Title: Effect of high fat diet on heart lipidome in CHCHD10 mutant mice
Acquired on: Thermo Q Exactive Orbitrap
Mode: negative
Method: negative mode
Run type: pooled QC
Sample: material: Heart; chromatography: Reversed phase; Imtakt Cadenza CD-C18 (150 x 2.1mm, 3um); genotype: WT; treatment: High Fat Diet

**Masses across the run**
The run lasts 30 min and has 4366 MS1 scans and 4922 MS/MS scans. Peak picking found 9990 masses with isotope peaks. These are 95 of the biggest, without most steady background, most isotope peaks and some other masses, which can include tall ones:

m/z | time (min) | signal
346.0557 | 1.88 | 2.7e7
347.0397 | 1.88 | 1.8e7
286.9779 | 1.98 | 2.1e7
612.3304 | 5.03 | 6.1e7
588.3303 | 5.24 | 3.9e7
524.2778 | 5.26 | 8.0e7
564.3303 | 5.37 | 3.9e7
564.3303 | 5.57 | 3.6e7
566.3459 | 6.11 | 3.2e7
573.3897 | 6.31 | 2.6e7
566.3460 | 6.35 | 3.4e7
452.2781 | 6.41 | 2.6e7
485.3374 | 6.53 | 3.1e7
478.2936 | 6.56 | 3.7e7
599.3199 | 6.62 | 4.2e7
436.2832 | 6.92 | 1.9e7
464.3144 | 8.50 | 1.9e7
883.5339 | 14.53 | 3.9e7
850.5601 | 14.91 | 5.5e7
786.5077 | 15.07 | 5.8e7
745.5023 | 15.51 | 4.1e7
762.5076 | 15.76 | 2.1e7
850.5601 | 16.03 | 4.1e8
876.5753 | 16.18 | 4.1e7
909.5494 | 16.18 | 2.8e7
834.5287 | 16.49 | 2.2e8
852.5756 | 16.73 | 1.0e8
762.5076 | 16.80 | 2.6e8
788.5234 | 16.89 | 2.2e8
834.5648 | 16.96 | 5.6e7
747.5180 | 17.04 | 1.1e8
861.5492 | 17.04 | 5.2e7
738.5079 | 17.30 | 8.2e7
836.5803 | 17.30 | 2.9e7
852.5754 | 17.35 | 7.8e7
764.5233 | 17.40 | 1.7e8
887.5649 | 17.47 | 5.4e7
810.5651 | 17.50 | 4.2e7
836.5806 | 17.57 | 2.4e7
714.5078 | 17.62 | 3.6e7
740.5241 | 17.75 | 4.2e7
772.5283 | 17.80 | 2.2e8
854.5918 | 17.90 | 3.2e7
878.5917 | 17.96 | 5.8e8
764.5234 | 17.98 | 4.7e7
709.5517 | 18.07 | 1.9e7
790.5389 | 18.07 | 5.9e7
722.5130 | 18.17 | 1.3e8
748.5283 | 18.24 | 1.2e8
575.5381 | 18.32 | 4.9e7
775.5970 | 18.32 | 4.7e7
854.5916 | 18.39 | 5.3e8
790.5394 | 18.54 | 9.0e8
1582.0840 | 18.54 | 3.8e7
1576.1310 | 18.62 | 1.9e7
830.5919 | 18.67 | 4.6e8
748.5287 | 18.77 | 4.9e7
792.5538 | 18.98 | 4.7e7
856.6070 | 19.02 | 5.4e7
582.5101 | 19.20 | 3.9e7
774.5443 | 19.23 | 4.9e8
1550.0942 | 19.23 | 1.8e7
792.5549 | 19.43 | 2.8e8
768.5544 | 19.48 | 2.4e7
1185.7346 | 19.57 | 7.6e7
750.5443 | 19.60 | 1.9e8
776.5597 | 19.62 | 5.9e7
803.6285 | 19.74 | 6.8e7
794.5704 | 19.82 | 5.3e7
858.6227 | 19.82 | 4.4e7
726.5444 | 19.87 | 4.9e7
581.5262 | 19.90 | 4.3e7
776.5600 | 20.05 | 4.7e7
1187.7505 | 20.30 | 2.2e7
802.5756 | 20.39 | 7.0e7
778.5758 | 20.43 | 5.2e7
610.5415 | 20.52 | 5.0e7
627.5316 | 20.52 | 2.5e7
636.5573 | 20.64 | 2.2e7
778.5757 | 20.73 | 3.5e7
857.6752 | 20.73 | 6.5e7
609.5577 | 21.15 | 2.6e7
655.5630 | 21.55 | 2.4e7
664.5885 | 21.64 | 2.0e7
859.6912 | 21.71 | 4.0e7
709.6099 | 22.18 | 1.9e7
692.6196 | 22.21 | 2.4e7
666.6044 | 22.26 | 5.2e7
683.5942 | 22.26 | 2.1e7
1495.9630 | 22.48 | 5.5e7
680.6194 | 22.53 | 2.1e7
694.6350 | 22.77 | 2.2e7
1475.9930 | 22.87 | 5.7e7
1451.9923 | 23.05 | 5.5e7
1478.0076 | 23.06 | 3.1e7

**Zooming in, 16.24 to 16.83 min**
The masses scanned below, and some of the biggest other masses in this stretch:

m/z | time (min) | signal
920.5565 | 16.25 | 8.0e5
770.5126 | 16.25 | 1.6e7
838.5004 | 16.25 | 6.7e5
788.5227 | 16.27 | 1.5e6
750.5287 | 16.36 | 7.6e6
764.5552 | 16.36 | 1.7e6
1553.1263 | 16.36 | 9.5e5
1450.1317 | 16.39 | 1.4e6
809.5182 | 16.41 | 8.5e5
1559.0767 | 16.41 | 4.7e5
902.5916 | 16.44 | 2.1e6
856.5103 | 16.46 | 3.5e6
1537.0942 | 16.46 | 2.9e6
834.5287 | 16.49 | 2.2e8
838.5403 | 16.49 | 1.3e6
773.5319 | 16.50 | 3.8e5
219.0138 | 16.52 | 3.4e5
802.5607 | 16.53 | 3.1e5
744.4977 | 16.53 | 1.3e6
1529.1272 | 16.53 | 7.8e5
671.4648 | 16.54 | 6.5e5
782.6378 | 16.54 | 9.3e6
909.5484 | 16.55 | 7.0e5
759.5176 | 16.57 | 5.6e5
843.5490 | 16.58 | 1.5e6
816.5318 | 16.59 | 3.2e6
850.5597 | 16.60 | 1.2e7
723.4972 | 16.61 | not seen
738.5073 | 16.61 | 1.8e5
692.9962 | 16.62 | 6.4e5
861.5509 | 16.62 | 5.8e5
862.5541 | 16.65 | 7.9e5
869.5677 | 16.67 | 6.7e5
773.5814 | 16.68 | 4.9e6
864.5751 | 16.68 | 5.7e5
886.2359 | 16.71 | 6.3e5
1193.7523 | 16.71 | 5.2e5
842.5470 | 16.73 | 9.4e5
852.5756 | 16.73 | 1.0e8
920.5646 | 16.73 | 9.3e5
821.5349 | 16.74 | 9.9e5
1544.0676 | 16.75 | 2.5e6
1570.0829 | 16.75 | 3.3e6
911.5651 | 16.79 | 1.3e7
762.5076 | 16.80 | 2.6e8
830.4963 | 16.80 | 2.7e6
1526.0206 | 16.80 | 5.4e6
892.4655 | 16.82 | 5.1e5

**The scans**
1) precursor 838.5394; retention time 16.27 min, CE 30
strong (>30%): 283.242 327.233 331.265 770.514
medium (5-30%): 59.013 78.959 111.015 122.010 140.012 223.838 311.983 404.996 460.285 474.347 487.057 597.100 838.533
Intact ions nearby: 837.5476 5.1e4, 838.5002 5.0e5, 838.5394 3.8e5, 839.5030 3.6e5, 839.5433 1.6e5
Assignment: Ion C49H77NO8P-, likely [M-H]- of C49H78NO8P; structure open. Likely class: Glycerophospholipids.
Assigned peaks: 59.013: C2H3O2- | 78.959: O3P- | 122.010: C2H4NO5- | 140.012: C2H7NO4P- | 283.242: C21H31- | 327.233: C22H31O2- | 331.265: C22H35O2- | 460.285: C30H38NO3- | 770.514: C45H73NO7P- (C4H4O lost) | 838.533: precursor

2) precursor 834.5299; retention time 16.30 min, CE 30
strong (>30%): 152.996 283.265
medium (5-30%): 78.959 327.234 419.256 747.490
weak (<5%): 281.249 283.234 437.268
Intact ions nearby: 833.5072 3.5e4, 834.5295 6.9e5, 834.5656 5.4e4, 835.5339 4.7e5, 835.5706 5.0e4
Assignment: Composition C46H77NO10P-; not identified further. Likely class: Glycerophospholipids.
Assigned peaks: 78.959: O3P- | 152.996: C3H6O5P- | 281.249: C18H33O2- | 283.265: C18H35O2- | 327.234: C22H31O2- | 419.256: C21H40O6P- | 437.268: C21H42O7P-

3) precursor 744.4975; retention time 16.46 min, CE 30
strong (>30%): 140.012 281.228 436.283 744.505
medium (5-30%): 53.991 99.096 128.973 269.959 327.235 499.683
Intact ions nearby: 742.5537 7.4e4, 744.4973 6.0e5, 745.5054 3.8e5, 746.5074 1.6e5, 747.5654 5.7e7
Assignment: Probably PE O-38:8, C43H72NO7P, as [M-H]-.
Assigned peaks: 140.012: C2H7NO4P- | 281.228: C21H29- | 436.283: C21H43NO6P- | 744.505: precursor

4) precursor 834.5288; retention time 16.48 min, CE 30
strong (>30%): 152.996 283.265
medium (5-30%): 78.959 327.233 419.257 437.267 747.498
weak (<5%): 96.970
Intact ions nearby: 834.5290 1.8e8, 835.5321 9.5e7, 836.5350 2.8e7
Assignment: phosphatidylserine; PS 18:0_22:6; C46H78NO10P; [M-H]-.
Assigned peaks: 78.959: O3P- | 96.970: H2O4P- | 152.996: C3H6O5P- | 283.265: C18H35O2- | 327.233: C22H31O2- | 419.257: C21H40O6P- | 437.267: C21H42O7P- | 747.498: C43H72O8P- (C3H5NO2 lost)

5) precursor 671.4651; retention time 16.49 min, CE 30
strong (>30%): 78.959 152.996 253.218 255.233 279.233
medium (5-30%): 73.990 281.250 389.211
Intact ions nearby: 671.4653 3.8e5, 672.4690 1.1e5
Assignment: The fragments point to phosphatidic acid: PA 16:0_18:2, C37H69O8P, [M-H]-.
Assigned peaks: 78.959: O3P- | 152.996: C3H6O5P- | 253.218: C16H29O2- | 255.233: C16H31O2- | 279.233: C18H31O2-

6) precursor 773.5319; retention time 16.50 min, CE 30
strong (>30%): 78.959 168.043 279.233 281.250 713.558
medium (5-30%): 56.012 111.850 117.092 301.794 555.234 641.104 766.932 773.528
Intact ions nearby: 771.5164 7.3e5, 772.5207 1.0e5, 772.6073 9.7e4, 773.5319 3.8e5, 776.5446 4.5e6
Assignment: Composition C42H78O10P-; not identified further.

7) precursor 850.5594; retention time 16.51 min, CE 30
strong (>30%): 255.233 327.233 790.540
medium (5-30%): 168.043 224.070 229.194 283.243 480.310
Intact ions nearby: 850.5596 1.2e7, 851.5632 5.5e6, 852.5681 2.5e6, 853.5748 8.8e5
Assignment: Level 3: PC 16:0_22:6 | C46H80NO8P | [M+HCOO]-.
Assigned peaks: 168.043: C4H11NO4P- | 224.070: C7H15NO5P- | 255.233: C16H31O2- | 283.243: C21H31- | 327.233: C22H31O2- | 480.310: C23H47NO7P- | 790.540: C45H77NO8P- (C2H4O2 lost)

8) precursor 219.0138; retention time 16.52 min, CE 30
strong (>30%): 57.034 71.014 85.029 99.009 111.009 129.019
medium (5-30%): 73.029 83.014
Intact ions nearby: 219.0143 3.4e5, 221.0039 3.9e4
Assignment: Composition C7H7O8-; not identified further.
Assigned peaks: 57.034: C3H5O- | 71.014: C3H3O2- | 73.029: C3H5O2- | 83.014: C4H3O2- | 85.029: C4H5O2- | 99.009: C4H3O3- | 111.009: C5H3O3- | 129.019: C5H5O4- (C2H2O4 lost)

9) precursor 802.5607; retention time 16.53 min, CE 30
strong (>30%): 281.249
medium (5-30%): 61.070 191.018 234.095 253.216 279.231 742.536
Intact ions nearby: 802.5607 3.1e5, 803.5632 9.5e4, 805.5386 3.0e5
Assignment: phosphatidylcholine; PC 16:1_18:1; C42H80NO8P; [M+HCOO]-.
Assigned peaks: 253.216: C16H29O2- | 281.249: C18H33O2-

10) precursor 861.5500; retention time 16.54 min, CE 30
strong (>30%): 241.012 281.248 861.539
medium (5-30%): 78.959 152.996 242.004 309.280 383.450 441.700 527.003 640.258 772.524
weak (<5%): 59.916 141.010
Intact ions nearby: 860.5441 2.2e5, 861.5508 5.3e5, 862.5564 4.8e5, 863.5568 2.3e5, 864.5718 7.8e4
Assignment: PI 18:1_18:1, C45H83O13P, [M-H]-; phosphatidylinositol by its class-specific fragments. Double-bond positions are not determined.
Assigned peaks: 78.959: O3P- | 152.996: C3H6O5P- | 241.012: C6H10O8P- | 281.248: C18H33O2- | 309.280: C20H37O2-

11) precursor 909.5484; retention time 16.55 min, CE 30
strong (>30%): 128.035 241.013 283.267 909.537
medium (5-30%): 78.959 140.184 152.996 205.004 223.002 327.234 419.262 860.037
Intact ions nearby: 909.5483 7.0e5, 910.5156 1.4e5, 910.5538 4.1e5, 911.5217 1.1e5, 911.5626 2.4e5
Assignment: Tentative composition C49H82O13P-. A better scan would help confirm this.

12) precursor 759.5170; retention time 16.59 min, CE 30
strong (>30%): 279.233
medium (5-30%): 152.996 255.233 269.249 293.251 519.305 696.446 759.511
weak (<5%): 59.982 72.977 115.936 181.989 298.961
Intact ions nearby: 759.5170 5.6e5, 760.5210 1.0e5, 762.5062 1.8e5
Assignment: Lipid: PG 17:0_18:2 (C41H77O10P, [M-H]-). Chain lengths come from the fragments; sn-positions and double-bond positions are open.
Assigned peaks: 152.996: C3H6O5P- | 255.233: C16H31O2- | 269.249: C17H33O2- | 279.233: C18H31O2- | 759.511: precursor

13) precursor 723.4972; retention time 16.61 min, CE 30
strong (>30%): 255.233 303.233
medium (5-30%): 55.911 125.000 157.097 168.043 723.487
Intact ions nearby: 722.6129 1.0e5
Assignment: Ion C41H72O8P-, likely [M-H]- of C41H73O8P; structure open. Likely class: Glycerophospholipids.
Chance of each structure for C41H73O8P [M-H]-: CCCCCC=CCC=CCC=CCC=CCCCC(=O)OC(COC(=O)CCCCCCCCCCCCCCC)COP(=O)(O)OCC (0.45) | CCC=CCC=CCC=CCCCCCCCC(=O)OC(COC(=O)CCCCCCCC=CCCCCCCCC)COP(=O)(O)OCC (0.12) | something else (0.43)
Assigned peaks: 125.000: C2H6O4P- | 168.043: C8H8O4-• | 255.233: C16H31O2- | 303.233: C20H31O2-

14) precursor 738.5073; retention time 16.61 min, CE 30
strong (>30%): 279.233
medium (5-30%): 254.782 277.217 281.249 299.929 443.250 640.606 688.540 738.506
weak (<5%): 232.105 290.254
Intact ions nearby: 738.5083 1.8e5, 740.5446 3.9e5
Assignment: Ion C41H73NO8P-, likely [M-H]- of C41H74NO8P; structure open. Likely class: Glycerophospholipids. A better scan would help confirm this.
Assigned peaks: 277.217: C18H29O2- | 279.233: C18H31O2- | 281.249: C18H33O2- | 738.506: precursor

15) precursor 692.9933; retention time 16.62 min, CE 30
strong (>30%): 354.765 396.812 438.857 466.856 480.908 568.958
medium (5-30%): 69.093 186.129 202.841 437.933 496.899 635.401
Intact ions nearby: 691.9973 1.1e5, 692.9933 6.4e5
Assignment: Reads as inorganic or metal-containing ion.

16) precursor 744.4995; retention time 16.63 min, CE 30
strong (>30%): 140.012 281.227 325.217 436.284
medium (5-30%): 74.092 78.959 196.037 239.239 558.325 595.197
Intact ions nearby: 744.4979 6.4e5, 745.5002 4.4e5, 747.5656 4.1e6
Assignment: Probably PE O-38:8, C43H72NO7P, as [M-H]-. A better scan would help confirm this.
Assigned peaks: 78.959: O3P- | 140.012: C2H7NO4P- | 196.037: C5H11NO5P- | 281.227: C21H29- | 325.217: C22H29O2- | 436.284: C21H43NO6P-

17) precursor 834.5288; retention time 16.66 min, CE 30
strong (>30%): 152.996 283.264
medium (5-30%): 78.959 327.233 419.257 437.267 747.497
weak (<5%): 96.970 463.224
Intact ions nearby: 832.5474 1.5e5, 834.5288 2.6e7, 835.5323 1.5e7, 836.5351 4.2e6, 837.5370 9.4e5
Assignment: [M-H]- of PS 18:0_22:6, C46H78NO10P (rule-based lipid annotation).
Assigned peaks: 78.959: O3P- | 152.996: C3H6O5P- | 283.264: C18H35O2- | 327.233: C22H31O2- | 419.257: C21H40O6P- | 437.267: C21H42O7P- | 747.497: C43H72O8P- (C3H5NO2 lost)

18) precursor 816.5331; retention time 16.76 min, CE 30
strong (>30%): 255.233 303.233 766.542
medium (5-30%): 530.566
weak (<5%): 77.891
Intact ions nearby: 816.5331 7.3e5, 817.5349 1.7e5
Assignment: Probably PC 36:4, C44H80NO8P, as [M+Cl]-.
Assigned peaks: 255.233: C16H31O2- | 303.233: C20H31O2- | 530.566: C37H72N-

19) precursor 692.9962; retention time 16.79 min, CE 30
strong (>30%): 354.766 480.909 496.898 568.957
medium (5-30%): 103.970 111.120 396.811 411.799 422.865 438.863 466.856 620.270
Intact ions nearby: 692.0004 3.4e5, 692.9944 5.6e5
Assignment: Reads as inorganic or metal-containing ion.

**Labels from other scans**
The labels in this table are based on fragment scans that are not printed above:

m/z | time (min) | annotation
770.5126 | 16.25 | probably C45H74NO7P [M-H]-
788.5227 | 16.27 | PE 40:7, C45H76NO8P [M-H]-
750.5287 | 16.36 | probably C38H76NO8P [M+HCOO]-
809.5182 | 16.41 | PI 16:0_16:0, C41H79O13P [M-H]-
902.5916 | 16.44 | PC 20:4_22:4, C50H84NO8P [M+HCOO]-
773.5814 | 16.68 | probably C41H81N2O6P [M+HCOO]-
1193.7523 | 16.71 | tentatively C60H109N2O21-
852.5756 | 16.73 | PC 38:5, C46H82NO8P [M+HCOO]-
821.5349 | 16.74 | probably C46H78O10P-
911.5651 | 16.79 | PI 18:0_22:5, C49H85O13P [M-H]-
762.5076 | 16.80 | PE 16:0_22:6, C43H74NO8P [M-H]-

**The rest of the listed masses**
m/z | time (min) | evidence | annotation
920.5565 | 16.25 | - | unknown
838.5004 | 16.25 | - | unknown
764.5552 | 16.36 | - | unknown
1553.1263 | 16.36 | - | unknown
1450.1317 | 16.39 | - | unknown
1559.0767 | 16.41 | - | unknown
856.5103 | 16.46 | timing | probably [M+Na-2H]- of the molecule that gives 834.5287 (PS 18:0_22:6)
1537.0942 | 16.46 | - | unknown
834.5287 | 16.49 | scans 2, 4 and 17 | PS 18:0_22:6, C46H78NO10P [M-H]-
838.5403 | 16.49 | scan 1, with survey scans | probably an isotope peak of 834.5287, and not the ion that its scan alone suggests
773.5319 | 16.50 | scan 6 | probably C42H78O10P-
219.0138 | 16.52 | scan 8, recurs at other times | C7H7O8- (perhaps background, or a peak's tail)
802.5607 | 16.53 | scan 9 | PC 16:1_18:1, C42H80NO8P [M+HCOO]-
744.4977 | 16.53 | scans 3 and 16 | likely PE O-38:8, C43H72NO7P [M-H]-
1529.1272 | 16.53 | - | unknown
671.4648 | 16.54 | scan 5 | PA 16:0_18:2, C37H69O8P [M-H]-
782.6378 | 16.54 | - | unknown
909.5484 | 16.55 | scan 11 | tentatively C49H82O13P-
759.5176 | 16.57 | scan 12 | PG 17:0_18:2 or its isomer BMP, C41H77O10P [M-H]-
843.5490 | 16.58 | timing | probably [M+NO3]- of the molecule that gives 816.5318 (likely PC 36:4)
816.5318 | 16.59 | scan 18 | likely PC 36:4, C44H80NO8P [M+Cl]-
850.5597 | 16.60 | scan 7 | PC 16:0_22:6, C46H80NO8P [M+HCOO]-
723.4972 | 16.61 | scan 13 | probably C41H73O8P [M-H]- (not in the survey scan, so doubtful)
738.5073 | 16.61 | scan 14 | probably C41H74NO8P [M-H]-
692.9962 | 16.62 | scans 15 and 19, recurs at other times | probably an inorganic or metal-containing ion (perhaps background, or a peak's tail)
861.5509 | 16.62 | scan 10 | PI 18:1_18:1, C45H83O13P [M-H]-
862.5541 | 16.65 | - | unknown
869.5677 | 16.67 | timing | probably [M+NO3]- of the molecule that gives 852.5756 (PC 38:5)
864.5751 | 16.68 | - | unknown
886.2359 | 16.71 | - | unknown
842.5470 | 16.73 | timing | probably [M+Cl]- of the molecule that gives 852.5756 (PC 38:5)
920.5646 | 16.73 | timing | probably [M+HCOO+HCOONa]- of the molecule that gives 852.5756 (PC 38:5)
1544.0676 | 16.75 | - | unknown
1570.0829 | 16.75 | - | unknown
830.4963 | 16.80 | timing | probably [M-H+HCOONa]- of the molecule that gives 762.5076 (PE 16:0_22:6)
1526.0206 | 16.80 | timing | probably [2M-H]- of the molecule that gives 762.5076 (PE 16:0_22:6)
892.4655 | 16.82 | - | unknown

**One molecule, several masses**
- At 16.49 min, 2 masses probably come from one molecule, PS 18:0_22:6 (C46H78NO10P): 834.5287 [M-H]- and 856.5103 [M+Na-2H]-.
- At 16.59 min, 2 masses probably come from one molecule, likely PC 36:4 (C44H80NO8P): 816.5318 [M+Cl]- and 843.5490 [M+NO3]-.
- At 16.73 min, 4 masses probably come from one molecule, PC 38:5 (C46H82NO8P): 852.5756 [M+HCOO]-, 842.5470 [M+Cl]-, 869.5677 [M+NO3]- and 920.5646 [M+HCOO+HCOONa]-.
- At 16.80 min, 3 masses probably come from one molecule, PE 16:0_22:6 (C43H74NO8P): 762.5076 [M-H]-, 830.4963 [M-H+HCOONa]- and 1526.0206 [2M-H]-.